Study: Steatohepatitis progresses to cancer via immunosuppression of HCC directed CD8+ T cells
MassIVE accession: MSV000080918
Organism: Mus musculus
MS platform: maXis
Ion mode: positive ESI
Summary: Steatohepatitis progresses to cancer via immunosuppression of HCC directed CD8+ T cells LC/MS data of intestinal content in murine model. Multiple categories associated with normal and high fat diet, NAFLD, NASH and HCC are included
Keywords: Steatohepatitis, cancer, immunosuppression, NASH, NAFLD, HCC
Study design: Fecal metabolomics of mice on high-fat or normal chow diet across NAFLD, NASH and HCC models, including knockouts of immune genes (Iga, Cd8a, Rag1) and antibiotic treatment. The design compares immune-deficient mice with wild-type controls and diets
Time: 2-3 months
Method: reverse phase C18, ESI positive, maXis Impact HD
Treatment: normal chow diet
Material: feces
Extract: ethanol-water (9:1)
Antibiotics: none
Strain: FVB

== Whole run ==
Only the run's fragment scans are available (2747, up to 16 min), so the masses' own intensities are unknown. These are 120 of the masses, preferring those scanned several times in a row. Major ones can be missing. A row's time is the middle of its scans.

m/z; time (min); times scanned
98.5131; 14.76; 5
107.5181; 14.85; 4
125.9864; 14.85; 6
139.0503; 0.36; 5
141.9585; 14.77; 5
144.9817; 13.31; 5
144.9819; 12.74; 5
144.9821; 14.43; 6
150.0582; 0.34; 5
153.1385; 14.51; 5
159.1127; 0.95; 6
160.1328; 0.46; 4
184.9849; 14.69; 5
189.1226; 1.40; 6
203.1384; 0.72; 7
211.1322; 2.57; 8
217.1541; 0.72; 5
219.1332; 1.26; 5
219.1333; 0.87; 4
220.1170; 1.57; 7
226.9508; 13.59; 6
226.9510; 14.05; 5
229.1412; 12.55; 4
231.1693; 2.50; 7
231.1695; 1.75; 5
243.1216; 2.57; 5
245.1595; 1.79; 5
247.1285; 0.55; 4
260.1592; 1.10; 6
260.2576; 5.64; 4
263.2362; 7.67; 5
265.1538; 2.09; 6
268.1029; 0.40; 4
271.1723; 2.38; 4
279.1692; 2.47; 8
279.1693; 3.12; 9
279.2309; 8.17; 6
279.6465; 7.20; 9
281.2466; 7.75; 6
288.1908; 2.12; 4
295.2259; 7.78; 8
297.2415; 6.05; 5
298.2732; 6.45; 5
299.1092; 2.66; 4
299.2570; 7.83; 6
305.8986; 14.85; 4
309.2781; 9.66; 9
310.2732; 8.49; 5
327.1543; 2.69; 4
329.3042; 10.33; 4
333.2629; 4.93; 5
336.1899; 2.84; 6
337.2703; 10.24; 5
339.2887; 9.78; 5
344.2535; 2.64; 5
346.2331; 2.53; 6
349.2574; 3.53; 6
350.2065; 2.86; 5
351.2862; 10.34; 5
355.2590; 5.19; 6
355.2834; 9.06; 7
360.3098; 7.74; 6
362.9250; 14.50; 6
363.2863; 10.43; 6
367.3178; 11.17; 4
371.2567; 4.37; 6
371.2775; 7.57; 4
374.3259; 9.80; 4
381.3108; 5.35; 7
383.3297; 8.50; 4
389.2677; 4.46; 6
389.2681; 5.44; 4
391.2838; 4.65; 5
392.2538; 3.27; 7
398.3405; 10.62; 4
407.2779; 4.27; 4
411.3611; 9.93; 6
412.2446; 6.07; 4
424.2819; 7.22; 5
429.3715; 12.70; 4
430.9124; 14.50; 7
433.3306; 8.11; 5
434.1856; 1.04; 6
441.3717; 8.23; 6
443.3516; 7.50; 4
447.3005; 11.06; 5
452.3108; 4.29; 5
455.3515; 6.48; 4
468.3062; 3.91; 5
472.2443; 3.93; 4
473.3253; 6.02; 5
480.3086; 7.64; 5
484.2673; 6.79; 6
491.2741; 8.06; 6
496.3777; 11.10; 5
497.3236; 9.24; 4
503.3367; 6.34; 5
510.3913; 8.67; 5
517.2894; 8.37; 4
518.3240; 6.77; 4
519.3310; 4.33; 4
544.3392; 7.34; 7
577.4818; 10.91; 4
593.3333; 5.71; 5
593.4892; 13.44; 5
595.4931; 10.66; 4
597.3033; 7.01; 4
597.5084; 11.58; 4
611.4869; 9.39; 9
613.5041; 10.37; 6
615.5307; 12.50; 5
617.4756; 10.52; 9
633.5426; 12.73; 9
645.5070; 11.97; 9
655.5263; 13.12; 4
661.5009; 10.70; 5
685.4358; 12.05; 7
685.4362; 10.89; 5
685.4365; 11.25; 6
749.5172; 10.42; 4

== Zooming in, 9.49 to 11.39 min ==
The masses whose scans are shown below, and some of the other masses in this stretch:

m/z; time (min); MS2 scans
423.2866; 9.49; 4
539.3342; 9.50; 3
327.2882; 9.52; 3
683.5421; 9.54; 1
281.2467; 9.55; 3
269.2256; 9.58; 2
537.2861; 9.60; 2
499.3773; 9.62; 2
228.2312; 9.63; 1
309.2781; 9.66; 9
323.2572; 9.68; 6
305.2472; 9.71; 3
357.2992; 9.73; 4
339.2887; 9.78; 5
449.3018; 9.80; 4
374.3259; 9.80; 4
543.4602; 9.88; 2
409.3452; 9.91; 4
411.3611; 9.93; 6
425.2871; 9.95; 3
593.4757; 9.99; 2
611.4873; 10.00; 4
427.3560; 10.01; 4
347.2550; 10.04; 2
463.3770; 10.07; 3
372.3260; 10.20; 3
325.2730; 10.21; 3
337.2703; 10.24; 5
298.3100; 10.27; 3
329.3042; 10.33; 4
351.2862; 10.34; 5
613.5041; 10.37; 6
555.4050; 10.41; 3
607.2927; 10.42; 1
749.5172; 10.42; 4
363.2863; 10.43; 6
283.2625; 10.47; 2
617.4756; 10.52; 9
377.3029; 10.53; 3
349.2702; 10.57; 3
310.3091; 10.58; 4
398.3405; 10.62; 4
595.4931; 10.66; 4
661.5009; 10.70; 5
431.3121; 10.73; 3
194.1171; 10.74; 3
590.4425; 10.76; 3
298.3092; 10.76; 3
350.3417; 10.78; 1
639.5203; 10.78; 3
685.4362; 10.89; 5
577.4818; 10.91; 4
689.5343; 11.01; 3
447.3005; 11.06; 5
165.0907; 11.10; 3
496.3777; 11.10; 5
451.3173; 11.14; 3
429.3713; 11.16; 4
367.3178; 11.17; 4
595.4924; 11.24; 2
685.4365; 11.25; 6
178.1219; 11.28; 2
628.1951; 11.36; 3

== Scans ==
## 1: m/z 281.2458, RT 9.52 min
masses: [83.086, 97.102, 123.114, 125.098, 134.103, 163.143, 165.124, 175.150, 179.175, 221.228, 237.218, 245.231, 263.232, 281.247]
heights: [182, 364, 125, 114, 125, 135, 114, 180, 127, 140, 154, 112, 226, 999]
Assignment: Ion formula probably C18H33O2+.

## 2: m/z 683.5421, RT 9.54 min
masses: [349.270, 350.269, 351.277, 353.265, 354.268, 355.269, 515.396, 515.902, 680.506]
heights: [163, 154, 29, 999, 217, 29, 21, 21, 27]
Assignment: Ion formula probably C38H76NaO8+. Estimated probability 0.65.
Assigned peaks:
  349.270 = C20H38NaO3+
  353.265 = C19H38NaO4+

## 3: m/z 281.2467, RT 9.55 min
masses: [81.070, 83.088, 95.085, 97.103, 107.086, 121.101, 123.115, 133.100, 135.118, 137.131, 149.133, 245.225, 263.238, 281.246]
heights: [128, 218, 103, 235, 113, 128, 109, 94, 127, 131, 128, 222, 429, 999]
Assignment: Composition C18H33O2+; not identified further. This scan alone may not settle the call.

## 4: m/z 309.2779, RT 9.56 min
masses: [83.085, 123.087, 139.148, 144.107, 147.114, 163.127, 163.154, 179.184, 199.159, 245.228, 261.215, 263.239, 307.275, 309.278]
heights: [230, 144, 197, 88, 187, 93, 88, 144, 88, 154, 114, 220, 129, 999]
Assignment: Composition C20H37O2+; not identified further.

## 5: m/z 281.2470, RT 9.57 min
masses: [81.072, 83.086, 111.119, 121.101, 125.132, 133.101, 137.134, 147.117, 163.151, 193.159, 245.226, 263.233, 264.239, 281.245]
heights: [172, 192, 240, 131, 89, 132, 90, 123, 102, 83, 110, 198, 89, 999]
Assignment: Neutral losses: 2 H2O to 245.226. Small ions: 125.132 C9H17+, 121.101 C9H13+, 83.086 C6H11+.

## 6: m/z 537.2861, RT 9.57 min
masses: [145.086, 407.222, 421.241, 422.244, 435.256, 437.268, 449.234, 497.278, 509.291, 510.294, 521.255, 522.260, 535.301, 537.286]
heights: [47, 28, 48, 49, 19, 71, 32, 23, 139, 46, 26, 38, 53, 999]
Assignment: Likely formula C33H36N4O3 ([M+H]+, ion C33H37N4O3+). Estimated probability 0.80.
Assigned peaks:
  145.086 = C7H13O3+
  407.222 = C27H27N4+
  421.241 = C30H31NO+•
  422.244 = C25H32N3O3+
  437.268 = C29H33N4+
  449.234 = C29H29N4O+ (loss of C4H8O2)
  497.278 = C32H37N2O3+ (loss of CN2)
  509.291 = C32H37N4O2+ (loss of CO)
  521.255 = C32H33N4O3+ (loss of CH4)
  537.286 = precursor

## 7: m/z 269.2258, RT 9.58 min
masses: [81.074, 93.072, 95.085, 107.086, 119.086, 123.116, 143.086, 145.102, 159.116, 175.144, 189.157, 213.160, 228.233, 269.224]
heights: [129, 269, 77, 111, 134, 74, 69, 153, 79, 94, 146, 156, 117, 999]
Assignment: Small ions: 159.116 C12H15+, 145.102 C11H13+, 143.086 C11H11+, 123.116 C9H15+, 107.086 C8H11+, 95.085 C7H11+.

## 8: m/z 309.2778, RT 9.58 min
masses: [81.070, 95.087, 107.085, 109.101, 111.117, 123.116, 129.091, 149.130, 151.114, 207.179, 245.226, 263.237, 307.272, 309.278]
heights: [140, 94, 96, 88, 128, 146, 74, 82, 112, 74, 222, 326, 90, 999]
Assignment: Composition C20H37O2+; not identified further.

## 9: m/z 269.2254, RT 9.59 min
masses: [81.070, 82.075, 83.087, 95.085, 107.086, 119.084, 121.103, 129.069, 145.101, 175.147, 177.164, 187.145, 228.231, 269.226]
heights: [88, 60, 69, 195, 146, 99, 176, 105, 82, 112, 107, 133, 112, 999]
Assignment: Ion formula probably C20H29+.

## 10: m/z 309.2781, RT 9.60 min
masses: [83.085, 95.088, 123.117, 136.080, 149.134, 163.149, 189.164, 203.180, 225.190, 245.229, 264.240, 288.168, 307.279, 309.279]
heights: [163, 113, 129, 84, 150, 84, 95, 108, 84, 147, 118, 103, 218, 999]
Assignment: Ion formula probably C20H37O2+.

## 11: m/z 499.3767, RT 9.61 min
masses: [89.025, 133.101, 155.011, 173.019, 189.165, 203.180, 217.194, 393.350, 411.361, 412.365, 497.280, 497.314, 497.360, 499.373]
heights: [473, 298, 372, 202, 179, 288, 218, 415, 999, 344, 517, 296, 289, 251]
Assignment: Composition C32H51O4+; not identified further. This scan alone may not settle the call.

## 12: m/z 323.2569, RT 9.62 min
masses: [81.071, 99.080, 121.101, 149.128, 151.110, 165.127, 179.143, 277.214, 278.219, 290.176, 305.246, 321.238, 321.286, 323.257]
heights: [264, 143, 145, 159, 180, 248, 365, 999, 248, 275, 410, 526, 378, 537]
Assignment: Likely formula C20H34O3 ([M+H]+, ion C20H35O3+).

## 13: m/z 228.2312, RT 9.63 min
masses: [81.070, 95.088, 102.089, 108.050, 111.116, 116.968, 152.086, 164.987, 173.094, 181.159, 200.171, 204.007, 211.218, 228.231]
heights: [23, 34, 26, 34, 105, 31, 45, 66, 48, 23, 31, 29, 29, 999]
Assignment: Ion formula probably C14H30NO+.

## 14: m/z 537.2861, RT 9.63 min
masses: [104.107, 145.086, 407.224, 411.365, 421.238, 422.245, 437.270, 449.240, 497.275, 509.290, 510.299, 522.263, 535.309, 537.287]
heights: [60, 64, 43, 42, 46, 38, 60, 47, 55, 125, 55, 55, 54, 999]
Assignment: Likely formula C33H36N4O3 ([M+H]+, ion C33H37N4O3+). This scan alone may not settle the call. Estimated probability 0.74.
Assigned peaks:
  104.107 = C5H14NO+
  145.086 = C7H13O3+
  407.224 = C27H27N4+
  421.238 = C28H29N4+
  422.245 = C25H32N3O3+
  437.270 = C29H33N4+
  509.290 = C32H37N4O2+ (loss of CO)
  522.263 = C32H34N4O3+•
  537.287 = precursor

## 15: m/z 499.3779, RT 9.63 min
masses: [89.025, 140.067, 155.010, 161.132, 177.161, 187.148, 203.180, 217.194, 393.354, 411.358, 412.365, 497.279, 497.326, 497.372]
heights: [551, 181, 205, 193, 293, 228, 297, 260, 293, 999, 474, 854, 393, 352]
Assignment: Ion formula probably C32H51O4+. Some main peaks are unassigned, so the spectrum may be mixed.

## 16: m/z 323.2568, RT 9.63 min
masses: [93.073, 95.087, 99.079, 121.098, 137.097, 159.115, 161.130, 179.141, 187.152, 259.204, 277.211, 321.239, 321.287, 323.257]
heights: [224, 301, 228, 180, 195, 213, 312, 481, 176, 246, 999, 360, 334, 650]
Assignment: Composition C20H35O3+; not identified further. Some main peaks are unassigned, so the spectrum may be mixed.

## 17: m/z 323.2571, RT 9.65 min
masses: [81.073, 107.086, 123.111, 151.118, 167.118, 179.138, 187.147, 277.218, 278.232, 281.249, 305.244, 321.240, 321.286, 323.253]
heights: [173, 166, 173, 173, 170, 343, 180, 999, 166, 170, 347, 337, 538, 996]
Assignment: Small ions: 107.086 C8H11+.

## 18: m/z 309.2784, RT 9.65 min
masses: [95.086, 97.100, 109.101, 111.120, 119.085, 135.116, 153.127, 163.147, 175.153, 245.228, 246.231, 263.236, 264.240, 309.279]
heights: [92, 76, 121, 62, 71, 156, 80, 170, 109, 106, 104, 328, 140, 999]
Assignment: Probably FA 18:2 ethyl ester, C20H36O2, as [M+H]+.

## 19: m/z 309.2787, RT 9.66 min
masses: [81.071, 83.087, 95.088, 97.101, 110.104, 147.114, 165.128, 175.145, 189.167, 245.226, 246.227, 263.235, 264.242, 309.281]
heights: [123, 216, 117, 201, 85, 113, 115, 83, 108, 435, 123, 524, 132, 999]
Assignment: Composition C20H37O2+; not identified further. This scan alone may not settle the call.

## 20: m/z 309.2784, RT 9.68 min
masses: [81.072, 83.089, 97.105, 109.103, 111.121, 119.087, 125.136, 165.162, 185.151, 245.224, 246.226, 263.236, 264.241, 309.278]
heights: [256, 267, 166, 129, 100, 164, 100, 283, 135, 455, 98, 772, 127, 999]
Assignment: Composition C20H37O2+; not identified further. This scan alone may not settle the call.

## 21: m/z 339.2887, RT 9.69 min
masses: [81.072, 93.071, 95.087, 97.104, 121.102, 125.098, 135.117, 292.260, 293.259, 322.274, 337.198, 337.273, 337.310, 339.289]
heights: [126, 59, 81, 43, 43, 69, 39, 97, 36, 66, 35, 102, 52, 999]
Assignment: Composition C21H39O3+; not identified further.

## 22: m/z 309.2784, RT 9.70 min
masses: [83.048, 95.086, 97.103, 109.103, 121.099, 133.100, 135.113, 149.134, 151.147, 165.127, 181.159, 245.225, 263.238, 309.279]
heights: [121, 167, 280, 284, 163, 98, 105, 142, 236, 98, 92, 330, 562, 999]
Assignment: Probably FA 18:2 ethyl ester, C20H36O2, as [M+H]+.

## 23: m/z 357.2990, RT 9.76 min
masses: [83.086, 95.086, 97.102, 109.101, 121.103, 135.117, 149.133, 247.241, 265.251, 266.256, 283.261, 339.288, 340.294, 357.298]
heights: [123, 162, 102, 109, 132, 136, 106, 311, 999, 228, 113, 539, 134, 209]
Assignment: MG 18:1, C21H40O4, [M+H]+ (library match).
Assigned peaks:
  83.086 = C6H11+
  95.086 = C7H11+
  109.101 = C8H13+
  135.117 = C10H15+
  149.133 = C11H17+
  265.251 = C18H33O+ (loss of C3H8O3)
  339.288 = C21H39O3+ (loss of H2O)
  357.298 = precursor

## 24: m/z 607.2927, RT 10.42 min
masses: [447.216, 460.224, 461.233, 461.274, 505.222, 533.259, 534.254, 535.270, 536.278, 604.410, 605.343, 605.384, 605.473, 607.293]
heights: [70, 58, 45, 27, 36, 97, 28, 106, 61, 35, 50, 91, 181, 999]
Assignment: Ion formula probably C36H39N4O5+. This scan alone may not settle the call.

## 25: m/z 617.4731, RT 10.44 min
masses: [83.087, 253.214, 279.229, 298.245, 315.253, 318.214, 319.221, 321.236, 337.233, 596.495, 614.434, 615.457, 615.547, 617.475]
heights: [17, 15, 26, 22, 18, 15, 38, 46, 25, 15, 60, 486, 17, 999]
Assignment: Likely formula C36H66O6 ([M+Na]+, ion C36H66NaO6+).

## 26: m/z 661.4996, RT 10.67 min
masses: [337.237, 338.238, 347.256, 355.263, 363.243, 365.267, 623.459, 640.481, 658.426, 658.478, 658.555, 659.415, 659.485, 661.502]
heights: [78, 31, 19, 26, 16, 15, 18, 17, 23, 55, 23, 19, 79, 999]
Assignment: Not annotated.

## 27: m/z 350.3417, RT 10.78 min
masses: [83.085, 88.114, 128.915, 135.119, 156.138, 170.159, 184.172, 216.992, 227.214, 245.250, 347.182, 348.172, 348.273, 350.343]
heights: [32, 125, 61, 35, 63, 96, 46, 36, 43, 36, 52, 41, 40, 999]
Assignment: Composition C23H44NO+; not identified further. This scan alone may not settle the call.

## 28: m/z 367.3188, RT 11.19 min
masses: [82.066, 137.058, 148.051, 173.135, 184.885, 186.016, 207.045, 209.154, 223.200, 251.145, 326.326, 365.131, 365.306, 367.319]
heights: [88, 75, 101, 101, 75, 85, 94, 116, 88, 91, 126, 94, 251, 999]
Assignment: Ion formula probably C21H44NaO3+. This scan alone may not settle the call.

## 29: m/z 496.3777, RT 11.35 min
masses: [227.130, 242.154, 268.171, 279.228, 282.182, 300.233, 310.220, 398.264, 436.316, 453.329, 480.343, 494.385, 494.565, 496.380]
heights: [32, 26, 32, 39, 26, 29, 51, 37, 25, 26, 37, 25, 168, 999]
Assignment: Ion formula probably C32H50NO3+.

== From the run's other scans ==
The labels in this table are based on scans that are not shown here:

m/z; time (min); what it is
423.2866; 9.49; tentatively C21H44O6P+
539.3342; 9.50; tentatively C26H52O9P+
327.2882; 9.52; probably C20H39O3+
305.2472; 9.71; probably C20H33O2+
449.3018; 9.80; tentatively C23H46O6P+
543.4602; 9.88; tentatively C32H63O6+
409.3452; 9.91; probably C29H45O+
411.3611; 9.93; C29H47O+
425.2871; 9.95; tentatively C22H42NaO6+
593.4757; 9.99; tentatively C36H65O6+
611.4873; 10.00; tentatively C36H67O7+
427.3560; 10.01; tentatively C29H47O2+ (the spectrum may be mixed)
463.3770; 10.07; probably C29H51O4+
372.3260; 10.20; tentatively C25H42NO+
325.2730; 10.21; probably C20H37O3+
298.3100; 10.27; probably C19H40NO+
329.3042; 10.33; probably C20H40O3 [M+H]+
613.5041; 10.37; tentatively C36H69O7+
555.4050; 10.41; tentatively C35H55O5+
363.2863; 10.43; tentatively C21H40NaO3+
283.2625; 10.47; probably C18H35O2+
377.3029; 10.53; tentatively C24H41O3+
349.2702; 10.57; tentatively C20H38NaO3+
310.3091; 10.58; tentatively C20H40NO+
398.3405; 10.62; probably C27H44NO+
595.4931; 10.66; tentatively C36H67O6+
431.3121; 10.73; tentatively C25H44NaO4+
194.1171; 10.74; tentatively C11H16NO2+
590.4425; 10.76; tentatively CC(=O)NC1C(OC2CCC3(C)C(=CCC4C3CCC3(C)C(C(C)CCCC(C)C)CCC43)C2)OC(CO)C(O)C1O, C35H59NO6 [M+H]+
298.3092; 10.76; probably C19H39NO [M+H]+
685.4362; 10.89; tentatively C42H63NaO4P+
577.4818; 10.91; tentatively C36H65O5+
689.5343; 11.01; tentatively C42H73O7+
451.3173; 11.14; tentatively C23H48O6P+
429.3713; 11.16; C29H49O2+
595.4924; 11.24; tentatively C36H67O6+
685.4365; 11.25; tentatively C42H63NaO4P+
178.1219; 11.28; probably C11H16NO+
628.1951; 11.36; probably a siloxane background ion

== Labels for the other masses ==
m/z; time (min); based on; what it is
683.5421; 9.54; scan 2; tentatively C38H76NaO8+
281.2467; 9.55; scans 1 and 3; tentatively C18H33O2+
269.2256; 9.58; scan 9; tentatively C20H29+
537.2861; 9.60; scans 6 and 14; probably C33H36N4O3 [M+H]+
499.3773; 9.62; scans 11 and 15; probably C32H51O4+
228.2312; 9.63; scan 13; tentatively C14H30NO+
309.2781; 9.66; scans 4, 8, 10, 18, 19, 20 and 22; likely FA 18:2 ethyl ester, C20H36O2 [M+H]+
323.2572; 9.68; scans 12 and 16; probably C20H34O3 [M+H]+
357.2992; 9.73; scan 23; putatively MG 18:1, C21H40O4 [M+H]+
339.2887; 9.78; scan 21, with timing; probably [M+H-H2O]+ of the molecule that gives 357.2992 (putatively MG 18:1)
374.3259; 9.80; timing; probably [M+NH4]+ of the molecule that gives 357.2992 (putatively MG 18:1)
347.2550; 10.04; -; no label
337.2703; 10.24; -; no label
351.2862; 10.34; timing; probably [M+Na]+ of the molecule that gives 329.3042 (C20H40O3)
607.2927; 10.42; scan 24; tentatively C36H39N4O5+
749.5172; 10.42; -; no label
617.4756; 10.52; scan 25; probably C36H66O6 [M+Na]+
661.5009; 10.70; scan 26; no label
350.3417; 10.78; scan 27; probably C23H44NO+
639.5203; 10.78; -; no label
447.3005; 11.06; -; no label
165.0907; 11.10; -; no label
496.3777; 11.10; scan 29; tentatively C32H50NO3+
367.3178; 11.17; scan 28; tentatively C21H44NaO3+

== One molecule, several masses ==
- At 9.73 min, 3 masses probably come from one molecule, putatively MG 18:1 (C21H40O4): 357.2992 [M+H]+, 374.3259 [M+NH4]+ and 339.2887 [M+H-H2O]+.
- At 10.33 min, 2 masses probably come from one molecule, C20H40O3: 329.3042 [M+H]+ and 351.2862 [M+Na]+.